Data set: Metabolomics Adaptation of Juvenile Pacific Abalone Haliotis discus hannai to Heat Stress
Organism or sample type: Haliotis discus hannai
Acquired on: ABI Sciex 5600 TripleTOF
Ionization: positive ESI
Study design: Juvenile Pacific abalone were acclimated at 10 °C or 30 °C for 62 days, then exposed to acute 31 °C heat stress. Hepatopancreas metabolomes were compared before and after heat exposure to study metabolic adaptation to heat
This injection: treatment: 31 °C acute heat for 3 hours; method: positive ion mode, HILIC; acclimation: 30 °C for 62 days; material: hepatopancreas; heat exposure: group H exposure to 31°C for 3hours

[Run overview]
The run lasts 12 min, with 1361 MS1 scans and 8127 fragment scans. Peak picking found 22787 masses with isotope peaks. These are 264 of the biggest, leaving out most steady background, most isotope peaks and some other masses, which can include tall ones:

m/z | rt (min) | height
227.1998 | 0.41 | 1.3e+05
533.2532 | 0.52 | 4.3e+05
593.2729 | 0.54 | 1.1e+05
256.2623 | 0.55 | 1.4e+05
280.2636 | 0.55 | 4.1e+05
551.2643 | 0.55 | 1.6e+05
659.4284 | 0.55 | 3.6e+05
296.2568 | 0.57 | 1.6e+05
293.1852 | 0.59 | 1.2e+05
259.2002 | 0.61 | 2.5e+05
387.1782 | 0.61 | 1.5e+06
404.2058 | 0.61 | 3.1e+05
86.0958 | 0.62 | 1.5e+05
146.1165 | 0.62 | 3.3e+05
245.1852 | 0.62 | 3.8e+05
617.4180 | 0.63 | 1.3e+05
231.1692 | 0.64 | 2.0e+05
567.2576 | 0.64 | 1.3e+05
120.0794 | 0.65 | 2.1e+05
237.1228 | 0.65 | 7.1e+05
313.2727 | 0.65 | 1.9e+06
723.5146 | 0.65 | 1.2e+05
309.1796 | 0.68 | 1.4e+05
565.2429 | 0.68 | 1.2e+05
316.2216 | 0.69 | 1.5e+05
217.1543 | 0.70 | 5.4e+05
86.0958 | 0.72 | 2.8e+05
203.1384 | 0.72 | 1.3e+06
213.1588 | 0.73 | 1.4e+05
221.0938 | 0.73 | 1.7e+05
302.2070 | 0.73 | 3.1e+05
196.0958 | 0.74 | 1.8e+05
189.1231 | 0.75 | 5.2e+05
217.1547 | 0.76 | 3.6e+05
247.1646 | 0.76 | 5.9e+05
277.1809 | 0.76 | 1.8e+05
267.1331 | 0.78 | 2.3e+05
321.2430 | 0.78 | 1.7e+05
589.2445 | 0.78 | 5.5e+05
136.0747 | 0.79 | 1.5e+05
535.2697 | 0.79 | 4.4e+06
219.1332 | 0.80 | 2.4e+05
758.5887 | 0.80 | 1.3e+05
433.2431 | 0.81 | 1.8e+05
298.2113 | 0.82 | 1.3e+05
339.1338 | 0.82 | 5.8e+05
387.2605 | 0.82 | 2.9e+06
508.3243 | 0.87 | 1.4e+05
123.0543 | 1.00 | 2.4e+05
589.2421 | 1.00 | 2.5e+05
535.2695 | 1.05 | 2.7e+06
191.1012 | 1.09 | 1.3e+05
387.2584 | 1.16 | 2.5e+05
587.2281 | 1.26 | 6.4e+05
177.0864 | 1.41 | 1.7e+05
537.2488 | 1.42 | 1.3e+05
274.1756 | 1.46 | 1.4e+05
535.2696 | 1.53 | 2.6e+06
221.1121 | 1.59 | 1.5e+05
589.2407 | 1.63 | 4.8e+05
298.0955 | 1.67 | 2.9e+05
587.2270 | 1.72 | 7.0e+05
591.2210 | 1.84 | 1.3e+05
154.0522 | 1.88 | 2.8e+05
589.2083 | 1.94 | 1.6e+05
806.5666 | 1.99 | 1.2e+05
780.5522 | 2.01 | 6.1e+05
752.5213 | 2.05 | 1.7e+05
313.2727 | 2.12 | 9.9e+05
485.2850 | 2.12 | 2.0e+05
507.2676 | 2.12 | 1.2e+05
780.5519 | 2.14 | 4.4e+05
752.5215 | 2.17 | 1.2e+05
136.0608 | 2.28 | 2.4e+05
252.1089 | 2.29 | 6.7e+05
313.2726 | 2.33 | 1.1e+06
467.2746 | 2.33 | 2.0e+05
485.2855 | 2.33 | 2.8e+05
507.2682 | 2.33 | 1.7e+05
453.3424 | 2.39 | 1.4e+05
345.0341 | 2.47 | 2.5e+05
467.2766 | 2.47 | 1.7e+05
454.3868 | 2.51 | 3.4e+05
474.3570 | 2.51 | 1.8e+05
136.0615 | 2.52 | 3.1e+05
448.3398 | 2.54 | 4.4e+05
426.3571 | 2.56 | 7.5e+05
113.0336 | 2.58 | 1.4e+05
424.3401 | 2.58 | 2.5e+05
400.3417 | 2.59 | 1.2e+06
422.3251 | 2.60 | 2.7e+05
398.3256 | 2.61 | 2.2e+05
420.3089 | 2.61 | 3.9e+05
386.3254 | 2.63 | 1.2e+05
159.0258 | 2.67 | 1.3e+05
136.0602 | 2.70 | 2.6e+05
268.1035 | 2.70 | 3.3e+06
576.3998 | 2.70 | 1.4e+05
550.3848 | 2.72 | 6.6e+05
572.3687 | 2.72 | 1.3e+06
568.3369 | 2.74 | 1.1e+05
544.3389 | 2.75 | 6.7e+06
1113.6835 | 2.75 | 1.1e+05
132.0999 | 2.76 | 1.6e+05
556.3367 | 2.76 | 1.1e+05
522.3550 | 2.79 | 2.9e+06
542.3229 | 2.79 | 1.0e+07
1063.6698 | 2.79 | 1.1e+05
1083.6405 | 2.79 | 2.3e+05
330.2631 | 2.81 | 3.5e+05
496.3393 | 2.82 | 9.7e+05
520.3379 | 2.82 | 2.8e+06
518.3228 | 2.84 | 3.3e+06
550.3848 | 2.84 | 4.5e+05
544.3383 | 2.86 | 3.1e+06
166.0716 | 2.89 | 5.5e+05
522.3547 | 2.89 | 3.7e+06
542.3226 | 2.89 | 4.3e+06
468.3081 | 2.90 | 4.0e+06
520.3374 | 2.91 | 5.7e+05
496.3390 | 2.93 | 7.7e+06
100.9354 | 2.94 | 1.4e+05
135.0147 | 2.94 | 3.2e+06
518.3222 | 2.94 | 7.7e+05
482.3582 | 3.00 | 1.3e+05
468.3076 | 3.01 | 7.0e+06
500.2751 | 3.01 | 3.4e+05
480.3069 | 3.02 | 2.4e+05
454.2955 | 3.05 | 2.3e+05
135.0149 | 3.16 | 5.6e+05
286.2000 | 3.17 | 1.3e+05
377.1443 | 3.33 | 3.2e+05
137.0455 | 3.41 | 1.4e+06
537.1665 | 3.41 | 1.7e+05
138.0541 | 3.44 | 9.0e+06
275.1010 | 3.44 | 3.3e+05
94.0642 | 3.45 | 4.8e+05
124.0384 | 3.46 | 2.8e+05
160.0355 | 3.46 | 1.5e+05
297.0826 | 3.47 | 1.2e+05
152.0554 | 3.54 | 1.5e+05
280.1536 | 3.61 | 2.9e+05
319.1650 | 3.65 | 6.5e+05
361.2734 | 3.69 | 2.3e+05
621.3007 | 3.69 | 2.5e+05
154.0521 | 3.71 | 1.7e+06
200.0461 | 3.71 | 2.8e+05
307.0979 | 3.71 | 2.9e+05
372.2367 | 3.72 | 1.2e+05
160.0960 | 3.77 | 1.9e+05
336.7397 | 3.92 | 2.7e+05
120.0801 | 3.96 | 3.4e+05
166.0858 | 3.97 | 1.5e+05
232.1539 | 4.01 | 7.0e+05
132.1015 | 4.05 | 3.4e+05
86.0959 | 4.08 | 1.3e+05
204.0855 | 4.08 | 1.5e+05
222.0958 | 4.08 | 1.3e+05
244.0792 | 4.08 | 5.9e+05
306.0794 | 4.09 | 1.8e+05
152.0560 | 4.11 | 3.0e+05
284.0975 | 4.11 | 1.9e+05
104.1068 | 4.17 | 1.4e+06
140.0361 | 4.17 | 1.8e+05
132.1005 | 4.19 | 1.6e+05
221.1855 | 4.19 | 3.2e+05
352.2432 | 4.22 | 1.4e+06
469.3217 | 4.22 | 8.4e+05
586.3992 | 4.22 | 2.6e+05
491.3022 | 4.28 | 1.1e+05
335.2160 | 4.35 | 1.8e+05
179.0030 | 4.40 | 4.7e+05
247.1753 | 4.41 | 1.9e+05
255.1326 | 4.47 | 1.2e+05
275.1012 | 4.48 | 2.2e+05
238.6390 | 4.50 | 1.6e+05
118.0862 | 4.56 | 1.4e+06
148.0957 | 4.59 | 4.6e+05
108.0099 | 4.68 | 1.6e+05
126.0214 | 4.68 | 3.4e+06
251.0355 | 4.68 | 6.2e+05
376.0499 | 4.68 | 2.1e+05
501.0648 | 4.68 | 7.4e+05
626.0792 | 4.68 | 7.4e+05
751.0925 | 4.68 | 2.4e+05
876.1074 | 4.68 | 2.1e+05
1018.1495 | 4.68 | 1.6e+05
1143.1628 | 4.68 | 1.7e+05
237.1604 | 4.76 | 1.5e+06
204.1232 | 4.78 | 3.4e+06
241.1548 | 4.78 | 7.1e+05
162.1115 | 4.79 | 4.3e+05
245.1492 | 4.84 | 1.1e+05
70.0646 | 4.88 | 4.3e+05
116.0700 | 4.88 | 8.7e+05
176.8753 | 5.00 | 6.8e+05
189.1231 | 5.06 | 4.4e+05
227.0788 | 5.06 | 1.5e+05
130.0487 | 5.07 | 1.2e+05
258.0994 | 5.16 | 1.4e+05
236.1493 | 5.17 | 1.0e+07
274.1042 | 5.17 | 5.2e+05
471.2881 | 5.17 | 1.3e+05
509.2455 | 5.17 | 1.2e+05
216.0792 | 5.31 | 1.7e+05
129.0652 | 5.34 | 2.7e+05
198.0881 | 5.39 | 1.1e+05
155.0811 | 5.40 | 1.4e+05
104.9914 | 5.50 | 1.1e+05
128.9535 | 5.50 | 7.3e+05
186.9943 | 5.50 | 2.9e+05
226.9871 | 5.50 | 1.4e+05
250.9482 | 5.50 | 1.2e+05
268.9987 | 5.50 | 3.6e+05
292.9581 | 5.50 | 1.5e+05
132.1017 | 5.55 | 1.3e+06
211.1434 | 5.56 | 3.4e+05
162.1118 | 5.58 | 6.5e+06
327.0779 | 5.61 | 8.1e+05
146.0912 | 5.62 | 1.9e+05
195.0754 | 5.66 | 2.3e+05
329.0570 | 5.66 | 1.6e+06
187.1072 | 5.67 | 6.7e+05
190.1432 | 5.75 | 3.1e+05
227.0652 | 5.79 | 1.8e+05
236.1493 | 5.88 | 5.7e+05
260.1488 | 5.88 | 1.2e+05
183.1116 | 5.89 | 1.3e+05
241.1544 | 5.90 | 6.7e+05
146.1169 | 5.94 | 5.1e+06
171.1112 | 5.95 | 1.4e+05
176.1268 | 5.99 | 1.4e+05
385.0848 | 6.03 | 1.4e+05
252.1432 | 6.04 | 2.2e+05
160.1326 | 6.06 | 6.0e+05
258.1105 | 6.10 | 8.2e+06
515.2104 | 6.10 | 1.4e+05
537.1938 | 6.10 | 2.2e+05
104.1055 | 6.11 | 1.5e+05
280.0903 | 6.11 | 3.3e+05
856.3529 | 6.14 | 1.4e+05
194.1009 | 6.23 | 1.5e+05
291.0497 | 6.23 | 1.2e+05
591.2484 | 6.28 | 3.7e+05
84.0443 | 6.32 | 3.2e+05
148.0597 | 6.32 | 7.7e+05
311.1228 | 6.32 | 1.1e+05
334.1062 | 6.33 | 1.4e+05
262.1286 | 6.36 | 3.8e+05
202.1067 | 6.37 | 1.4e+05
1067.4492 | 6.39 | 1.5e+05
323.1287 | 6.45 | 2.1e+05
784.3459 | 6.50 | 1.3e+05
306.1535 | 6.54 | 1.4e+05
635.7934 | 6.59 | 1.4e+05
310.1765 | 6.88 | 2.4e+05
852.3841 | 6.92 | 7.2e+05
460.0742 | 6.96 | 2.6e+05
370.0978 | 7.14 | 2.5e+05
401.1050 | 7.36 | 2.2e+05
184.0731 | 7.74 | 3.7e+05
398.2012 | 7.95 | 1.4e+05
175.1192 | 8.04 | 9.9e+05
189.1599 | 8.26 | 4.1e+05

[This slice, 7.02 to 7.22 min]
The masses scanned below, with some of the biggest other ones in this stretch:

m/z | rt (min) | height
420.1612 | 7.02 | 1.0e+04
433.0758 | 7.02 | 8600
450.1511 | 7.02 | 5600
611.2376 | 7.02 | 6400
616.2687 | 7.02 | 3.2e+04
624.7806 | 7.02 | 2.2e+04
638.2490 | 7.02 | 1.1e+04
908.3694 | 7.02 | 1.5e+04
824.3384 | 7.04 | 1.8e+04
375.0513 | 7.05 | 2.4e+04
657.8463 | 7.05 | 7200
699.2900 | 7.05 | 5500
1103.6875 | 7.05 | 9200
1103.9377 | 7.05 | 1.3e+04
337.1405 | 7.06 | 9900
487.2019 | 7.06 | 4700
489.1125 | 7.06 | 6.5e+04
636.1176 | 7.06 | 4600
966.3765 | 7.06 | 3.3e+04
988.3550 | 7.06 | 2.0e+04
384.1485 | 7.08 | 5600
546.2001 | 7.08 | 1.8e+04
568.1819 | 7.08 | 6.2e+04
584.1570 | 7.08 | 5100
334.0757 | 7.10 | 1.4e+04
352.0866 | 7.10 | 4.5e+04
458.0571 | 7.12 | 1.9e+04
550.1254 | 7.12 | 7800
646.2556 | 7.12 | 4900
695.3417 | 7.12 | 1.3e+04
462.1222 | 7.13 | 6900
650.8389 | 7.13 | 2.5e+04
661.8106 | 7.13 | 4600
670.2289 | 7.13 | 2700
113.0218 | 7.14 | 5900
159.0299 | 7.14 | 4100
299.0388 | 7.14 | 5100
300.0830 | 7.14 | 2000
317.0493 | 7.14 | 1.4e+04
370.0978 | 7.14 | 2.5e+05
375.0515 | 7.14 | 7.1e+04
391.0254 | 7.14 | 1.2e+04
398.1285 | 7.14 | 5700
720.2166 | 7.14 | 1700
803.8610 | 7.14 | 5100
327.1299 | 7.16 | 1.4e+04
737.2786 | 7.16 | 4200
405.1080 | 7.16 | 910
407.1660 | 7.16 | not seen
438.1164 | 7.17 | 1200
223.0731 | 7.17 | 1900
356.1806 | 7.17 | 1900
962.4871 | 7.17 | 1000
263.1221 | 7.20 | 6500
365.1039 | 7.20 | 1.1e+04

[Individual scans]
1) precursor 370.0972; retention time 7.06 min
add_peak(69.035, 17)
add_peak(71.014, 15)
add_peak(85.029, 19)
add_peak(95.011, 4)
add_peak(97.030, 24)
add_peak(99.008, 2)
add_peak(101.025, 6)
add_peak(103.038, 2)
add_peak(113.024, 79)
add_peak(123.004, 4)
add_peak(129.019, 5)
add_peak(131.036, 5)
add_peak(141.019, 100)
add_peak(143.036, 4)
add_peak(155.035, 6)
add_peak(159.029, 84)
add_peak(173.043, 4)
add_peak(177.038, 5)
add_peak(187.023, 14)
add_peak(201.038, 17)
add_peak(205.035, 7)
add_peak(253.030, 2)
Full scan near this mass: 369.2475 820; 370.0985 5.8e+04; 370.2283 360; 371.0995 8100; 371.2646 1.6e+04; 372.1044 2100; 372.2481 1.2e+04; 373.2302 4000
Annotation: Ion C12H20NO12+, likely [M+NH4]+ of C12H16O12; structure open. Estimated probability 0.97.

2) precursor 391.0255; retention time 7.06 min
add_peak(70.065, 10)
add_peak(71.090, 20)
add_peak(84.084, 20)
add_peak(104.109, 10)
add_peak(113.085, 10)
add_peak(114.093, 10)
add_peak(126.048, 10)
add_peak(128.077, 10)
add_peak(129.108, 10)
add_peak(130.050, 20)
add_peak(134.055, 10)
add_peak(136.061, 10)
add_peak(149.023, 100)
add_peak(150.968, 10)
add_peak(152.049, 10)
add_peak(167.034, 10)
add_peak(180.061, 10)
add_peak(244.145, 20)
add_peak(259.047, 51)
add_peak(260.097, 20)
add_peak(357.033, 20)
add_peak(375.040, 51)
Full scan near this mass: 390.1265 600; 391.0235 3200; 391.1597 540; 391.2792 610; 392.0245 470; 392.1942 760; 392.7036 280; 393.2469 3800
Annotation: Elutes with scan 1, and the two masses fit one molecule, C12H16O12, as [M+NH4]+ there and [M+K]+ here. From this scan alone: Low-mass fragments fit 114.093 C6H12NO+, 104.109 C5H14NO+, 70.065 C4H8N+.

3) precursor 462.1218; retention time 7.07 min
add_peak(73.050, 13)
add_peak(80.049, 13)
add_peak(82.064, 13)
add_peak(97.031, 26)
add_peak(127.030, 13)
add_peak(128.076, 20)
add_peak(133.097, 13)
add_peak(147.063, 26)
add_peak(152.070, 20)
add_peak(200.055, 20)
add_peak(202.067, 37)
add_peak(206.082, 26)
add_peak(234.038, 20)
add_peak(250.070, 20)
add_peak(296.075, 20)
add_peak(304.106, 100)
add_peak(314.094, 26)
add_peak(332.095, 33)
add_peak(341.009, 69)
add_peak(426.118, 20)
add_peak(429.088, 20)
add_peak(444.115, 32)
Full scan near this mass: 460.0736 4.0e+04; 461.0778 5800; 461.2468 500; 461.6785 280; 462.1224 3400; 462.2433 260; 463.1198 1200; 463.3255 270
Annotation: Mass differences fit H2O to 444.115. Low-mass fragments fit 133.097 C5H13N2O2+.

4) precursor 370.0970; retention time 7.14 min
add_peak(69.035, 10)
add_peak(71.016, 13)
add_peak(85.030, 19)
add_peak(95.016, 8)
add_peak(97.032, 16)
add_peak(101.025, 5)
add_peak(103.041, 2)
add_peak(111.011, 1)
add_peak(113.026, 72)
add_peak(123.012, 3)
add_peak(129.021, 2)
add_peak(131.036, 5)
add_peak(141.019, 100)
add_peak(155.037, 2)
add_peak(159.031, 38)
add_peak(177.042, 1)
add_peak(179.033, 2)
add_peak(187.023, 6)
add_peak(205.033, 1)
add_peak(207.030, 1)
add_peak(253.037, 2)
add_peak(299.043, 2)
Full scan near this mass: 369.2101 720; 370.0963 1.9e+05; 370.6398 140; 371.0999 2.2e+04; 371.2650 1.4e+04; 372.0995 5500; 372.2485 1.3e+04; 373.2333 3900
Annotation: Ion formula C12H20NO12+; adduct and structure open. Estimated probability 0.99.

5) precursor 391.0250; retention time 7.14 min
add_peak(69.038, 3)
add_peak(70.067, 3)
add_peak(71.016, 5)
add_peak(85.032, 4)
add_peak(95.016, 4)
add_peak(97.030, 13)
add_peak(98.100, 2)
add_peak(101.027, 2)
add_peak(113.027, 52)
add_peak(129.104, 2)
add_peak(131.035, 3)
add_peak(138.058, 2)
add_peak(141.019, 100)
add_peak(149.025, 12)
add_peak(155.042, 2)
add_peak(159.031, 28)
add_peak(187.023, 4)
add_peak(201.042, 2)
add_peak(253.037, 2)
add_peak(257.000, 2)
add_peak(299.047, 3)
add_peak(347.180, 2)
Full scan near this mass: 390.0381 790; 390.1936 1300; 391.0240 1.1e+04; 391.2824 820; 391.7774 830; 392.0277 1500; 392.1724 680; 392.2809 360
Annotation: Elutes with scan 1, and the two masses fit one molecule, C12H16O12, as [M+NH4]+ there and [M+K]+ here. That would make the ion C12H16KO12+.

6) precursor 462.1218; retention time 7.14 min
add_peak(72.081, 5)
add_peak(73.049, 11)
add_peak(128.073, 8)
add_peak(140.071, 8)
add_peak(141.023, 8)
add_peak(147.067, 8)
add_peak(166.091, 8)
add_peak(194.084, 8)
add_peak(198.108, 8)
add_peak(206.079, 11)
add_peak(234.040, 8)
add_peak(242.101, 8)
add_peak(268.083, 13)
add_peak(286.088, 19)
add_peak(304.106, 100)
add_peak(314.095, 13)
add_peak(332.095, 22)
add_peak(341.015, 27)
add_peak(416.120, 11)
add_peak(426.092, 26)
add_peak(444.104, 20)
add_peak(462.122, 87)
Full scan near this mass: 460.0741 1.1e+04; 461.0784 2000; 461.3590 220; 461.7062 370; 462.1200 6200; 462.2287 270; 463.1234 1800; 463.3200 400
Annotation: Mass differences fit CH2O2 to 416.120. Low-mass fragments fit 72.081 C4H10N+.

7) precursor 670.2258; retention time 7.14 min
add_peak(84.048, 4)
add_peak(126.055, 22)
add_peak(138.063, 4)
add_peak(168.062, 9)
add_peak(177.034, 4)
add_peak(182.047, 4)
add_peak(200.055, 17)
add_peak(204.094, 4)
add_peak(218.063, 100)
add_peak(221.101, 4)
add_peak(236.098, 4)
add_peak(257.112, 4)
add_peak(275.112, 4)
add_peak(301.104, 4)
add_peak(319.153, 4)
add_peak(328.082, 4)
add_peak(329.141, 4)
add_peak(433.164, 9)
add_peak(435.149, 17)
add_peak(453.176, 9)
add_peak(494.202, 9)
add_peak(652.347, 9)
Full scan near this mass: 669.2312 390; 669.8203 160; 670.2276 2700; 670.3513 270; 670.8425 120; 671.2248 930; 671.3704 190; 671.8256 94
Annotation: Ranked ion formulas (unconfirmed): C37H36NO11+, score 0.18.

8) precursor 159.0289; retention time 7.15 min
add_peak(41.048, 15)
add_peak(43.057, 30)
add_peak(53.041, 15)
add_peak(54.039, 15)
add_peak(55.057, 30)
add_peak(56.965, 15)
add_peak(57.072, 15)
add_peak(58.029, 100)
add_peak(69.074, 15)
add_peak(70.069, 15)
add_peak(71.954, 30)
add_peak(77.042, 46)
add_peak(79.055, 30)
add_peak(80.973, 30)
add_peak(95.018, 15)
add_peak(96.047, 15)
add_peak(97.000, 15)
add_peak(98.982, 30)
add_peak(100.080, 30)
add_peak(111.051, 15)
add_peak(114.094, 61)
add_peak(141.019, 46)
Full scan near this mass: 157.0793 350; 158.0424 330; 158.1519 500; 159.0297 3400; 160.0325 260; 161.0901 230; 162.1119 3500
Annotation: Mass differences fit H2O to 141.019.

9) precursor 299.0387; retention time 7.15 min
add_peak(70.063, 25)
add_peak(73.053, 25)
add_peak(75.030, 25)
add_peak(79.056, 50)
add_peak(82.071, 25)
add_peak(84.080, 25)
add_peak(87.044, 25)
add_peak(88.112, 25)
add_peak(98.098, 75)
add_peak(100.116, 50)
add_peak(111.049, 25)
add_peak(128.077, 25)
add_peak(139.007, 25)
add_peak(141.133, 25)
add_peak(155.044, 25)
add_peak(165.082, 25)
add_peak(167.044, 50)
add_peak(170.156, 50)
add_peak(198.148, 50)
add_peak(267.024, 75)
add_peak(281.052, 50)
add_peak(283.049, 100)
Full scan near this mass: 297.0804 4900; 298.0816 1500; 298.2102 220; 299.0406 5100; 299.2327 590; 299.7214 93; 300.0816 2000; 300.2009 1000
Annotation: Low-mass fragments fit 98.098 C6H12N+, 88.112 C5H14N+, 87.044 C4H7O2+, 84.080 C5H10N+. Possible markers: 84.080 (lysine or pipecolate immonium).

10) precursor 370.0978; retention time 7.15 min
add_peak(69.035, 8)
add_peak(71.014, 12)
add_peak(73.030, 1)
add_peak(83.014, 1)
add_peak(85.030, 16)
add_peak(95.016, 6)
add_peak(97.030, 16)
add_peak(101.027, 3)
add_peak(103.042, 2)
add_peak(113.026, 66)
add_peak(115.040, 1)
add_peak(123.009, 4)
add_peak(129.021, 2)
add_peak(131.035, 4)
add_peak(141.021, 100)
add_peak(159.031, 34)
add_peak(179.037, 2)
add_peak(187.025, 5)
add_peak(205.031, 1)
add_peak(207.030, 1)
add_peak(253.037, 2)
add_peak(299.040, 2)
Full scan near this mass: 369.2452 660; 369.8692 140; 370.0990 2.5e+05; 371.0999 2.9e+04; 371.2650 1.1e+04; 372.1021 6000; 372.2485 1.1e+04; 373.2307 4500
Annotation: Ion formula C12H20NO12+; adduct and structure open. Estimated probability 0.99.

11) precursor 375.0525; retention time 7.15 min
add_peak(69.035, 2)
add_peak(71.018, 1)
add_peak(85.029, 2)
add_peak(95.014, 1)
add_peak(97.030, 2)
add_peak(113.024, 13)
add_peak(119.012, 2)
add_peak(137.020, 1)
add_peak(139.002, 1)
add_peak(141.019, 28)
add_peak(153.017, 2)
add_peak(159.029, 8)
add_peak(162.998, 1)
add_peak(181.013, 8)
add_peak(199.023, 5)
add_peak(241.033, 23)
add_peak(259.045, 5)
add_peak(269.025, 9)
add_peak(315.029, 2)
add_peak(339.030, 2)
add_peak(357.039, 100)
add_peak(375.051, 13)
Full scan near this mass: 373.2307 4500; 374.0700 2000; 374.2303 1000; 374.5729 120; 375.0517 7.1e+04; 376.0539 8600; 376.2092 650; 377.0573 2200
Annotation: Comes out with scan 1, and together they fit one molecule, C12H16O12, as [M+NH4]+ there and [M+Na]+ here. So this ion is probably C12H16NaO12+.

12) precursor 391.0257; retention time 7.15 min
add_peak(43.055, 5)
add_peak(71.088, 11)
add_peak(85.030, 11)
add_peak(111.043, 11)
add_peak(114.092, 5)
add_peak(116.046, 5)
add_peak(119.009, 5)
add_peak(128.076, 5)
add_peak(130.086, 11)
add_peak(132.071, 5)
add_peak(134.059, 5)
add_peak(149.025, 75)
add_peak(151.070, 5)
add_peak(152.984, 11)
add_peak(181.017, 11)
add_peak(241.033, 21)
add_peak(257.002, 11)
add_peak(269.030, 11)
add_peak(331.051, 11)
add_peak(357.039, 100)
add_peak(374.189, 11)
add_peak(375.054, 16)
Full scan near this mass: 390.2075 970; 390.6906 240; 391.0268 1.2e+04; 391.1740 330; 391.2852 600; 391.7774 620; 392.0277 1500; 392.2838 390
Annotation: Appears at about the same time as scan 1, and the two masses fit one molecule, C12H16O12, as [M+NH4]+ there and [M+K]+ here. The ion is then C12H16KO12+.

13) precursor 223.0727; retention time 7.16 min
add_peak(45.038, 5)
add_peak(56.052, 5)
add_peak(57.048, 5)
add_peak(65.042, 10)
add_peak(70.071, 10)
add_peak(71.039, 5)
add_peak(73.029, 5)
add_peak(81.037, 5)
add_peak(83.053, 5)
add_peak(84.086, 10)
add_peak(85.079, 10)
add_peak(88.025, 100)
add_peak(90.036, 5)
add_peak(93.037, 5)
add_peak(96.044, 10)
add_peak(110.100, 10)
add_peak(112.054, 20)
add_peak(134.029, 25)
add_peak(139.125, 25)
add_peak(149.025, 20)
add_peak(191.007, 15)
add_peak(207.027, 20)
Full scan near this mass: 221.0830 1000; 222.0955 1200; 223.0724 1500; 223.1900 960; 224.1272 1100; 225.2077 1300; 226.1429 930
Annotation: Ion formula probably C7H15N2O4S+. Some main peaks are unassigned, so the spectrum may be mixed.

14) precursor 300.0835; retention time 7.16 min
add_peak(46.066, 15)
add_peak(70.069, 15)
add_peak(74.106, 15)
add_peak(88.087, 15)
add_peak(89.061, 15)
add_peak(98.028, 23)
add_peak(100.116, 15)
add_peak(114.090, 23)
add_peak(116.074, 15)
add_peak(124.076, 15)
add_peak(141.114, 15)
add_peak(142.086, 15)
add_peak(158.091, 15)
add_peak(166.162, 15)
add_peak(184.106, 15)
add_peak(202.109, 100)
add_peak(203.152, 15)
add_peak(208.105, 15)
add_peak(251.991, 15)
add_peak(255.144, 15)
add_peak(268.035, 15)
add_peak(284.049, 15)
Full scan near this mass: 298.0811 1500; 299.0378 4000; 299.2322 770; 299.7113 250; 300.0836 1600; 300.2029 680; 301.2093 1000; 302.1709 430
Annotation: Ion C9H19NO8P+, likely [M+H]+ of C9H18NO8P; structure open.

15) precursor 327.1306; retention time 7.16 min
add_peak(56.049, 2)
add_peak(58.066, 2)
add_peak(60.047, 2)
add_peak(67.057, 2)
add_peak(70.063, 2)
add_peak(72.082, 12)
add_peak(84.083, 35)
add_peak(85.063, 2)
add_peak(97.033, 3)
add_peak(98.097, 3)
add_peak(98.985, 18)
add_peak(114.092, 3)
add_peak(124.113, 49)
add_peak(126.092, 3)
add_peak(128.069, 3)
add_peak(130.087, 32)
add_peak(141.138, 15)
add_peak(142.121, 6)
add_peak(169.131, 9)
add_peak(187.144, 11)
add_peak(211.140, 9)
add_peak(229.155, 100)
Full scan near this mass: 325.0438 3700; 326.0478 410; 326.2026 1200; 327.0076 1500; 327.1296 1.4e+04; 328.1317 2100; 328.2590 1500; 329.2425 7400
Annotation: Mass differences fit H3PO4 to 229.155. Low-mass fragments fit 124.113 C8H14N+, 84.083 C5H10N+, 72.082 C4H10N+. Possible markers: 84.083 (lysine or pipecolate immonium).

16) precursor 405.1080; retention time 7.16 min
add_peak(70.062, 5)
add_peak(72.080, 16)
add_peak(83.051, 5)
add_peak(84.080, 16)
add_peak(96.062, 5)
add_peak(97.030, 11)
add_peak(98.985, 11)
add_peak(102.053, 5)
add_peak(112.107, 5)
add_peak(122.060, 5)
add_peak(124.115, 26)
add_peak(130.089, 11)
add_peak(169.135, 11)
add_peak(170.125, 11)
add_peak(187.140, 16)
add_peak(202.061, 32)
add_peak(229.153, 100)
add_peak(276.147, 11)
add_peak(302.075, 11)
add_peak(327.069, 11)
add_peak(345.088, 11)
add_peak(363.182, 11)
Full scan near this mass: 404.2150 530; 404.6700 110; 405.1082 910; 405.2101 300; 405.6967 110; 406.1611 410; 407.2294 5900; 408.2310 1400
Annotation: Low-mass fragments fit 130.089 C6H12NO2+, 84.080 C5H10N+, 72.080 C4H10N+. Possible markers: 84.080 (lysine or pipecolate immonium).

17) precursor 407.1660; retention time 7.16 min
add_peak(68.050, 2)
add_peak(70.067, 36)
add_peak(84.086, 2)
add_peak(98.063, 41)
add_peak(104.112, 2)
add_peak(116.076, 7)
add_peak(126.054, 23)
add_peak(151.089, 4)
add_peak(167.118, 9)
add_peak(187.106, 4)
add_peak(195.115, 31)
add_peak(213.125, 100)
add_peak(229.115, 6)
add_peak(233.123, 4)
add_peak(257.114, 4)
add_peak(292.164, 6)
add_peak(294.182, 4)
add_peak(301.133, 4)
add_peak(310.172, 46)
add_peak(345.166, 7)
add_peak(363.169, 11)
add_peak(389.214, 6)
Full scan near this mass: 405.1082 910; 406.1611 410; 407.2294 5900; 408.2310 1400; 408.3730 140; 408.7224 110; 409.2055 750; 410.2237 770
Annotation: Ion formula probably C16H27N2O10+. Another ion of the same compound would help confirm this. Estimated probability 0.68.

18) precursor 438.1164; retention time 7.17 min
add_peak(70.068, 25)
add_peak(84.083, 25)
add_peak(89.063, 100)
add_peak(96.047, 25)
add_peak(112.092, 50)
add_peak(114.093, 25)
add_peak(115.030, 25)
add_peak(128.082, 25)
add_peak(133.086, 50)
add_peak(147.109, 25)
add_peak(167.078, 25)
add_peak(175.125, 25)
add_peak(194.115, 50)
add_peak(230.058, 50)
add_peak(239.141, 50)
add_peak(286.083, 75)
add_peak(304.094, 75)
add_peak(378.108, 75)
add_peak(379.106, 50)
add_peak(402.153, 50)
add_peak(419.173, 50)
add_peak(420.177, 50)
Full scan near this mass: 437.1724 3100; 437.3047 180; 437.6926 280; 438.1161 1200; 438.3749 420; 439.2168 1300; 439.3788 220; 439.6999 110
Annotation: Low-mass fragments fit 114.093 C6H12NO+, 84.083 C5H10N+. Possible markers: 84.083 (lysine or pipecolate immonium).

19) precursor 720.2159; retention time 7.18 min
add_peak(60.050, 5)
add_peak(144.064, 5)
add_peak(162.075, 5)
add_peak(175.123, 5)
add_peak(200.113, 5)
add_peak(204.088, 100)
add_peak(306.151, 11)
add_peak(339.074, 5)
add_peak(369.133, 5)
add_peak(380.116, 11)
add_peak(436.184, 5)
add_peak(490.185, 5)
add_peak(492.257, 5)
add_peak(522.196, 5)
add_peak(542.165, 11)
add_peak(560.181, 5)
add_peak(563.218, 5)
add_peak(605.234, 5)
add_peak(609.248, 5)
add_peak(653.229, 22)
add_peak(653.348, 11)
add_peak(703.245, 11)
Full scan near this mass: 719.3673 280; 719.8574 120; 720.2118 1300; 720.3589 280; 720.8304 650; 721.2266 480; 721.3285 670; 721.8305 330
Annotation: Ion C26H42NO22+, likely [M+H]+ of C26H41NO22; structure open. Estimated probability 0.73.
Possible structures for C26H41NO22 [M+H]+ (probability):
CC(=O)NC1C(OC2C(C(=O)O)OC(OC3C(CO)OC(CO)C3O)C(O)C2O)OC(CO)C(OC2OC(C(=O)O)C(O)C(O)C2O)C1O (38%)
something else (62%)

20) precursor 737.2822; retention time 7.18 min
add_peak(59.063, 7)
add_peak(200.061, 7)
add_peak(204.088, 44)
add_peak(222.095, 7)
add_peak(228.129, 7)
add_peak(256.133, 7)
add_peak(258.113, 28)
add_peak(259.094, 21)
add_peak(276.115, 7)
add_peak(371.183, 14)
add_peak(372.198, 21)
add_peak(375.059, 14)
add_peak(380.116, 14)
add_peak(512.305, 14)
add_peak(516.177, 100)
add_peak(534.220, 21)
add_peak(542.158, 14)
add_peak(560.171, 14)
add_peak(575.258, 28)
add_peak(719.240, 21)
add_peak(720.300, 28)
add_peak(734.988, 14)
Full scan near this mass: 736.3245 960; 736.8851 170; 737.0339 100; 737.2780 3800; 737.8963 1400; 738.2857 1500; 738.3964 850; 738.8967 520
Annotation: Ranked ion formulas (unconfirmed): C39H49N2O8S2+, score 0.11.

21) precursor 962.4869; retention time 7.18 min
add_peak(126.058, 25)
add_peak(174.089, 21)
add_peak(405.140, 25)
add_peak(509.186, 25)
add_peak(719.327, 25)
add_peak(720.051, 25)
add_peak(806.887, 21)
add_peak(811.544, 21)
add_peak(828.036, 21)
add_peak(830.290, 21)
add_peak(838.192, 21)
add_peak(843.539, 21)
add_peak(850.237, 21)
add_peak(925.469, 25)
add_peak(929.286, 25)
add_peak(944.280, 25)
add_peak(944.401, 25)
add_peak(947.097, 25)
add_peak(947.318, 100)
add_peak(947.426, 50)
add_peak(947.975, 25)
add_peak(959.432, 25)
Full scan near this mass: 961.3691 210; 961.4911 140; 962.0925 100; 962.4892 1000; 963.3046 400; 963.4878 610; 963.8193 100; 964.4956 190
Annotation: Low-mass fragments fit 126.058 C6H8NO2+.

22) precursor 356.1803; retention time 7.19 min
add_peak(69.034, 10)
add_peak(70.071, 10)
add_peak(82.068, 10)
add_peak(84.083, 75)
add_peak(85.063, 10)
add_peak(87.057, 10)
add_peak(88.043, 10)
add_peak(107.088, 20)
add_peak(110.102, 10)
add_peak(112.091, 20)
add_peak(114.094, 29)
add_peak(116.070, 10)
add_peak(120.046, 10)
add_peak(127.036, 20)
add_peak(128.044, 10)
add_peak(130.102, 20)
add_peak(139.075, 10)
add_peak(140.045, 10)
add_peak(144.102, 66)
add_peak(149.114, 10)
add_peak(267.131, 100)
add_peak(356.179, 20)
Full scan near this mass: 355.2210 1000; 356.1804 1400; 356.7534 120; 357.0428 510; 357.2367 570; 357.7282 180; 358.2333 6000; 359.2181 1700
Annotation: Low-mass fragments fit 114.094 C6H12NO+, 87.057 C3H7N2O+.

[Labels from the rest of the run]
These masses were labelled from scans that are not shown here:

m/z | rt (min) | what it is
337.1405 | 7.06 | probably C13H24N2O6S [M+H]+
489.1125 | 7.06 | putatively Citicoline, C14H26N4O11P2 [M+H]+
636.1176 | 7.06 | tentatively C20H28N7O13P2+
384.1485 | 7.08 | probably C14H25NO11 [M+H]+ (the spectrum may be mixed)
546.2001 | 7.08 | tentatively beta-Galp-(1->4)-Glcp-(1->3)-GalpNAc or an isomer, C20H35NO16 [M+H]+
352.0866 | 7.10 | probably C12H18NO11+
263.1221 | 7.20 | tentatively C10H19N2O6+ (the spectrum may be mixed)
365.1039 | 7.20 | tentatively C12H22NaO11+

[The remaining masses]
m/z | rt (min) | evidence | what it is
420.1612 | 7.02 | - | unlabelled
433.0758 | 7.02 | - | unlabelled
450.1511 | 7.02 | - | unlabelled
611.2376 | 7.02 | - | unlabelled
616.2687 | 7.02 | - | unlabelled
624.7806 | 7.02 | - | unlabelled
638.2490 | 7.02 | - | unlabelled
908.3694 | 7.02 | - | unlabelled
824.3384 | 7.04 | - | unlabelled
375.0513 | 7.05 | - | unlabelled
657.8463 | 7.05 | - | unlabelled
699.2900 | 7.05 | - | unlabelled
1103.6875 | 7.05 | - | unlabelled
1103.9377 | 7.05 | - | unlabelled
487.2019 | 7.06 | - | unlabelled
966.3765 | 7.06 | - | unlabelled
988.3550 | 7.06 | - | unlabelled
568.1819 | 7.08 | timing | probably [M+Na]+ of the molecule that gives 546.2001 (tentatively beta-Galp-(1->4)-Glcp-(1->3)-GalpNAc or an isomer)
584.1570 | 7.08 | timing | probably [M+K]+ of the molecule that gives 546.2001 (tentatively beta-Galp-(1->4)-Glcp-(1->3)-GalpNAc or an isomer)
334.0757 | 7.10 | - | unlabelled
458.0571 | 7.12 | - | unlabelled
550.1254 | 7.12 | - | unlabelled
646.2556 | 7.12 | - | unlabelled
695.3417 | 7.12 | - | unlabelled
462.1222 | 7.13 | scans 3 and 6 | unlabelled
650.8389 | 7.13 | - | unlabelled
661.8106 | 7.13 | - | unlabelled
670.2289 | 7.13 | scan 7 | unlabelled
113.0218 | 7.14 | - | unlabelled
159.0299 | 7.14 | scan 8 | unlabelled
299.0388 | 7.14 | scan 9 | unlabelled
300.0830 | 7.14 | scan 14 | probably C9H18NO8P [M+H]+
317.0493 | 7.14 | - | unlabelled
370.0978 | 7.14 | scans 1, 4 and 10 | probably C12H16O12 [M+NH4]+
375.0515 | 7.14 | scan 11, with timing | probably [M+Na]+ of the molecule that gives 370.0978 (C12H16O12)
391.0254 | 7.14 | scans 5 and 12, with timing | probably [M+K]+ of the molecule that gives 370.0978 (C12H16O12)
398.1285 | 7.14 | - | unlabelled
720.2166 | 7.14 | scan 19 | probably C26H41NO22 [M+H]+
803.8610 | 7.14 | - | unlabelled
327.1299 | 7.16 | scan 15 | unlabelled
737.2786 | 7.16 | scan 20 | unlabelled
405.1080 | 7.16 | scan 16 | unlabelled
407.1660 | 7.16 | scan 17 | tentatively C16H27N2O10+ (not in the survey scan, so doubtful)
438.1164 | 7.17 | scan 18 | unlabelled
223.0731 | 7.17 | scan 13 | tentatively C7H15N2O4S+ (the spectrum may be mixed)
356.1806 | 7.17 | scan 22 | unlabelled
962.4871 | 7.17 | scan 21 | unlabelled

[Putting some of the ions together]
- At 7.08 min, 3 masses probably come from one molecule, tentatively beta-Galp-(1->4)-Glcp-(1->3)-GalpNAc or an isomer (C20H35NO16): 546.2001 [M+H]+, 568.1819 [M+Na]+ and 584.1570 [M+K]+.
- At 7.14 min, 3 masses probably come from one molecule, C12H16O12: 370.0978 [M+NH4]+, 375.0515 [M+Na]+ and 391.0254 [M+K]+.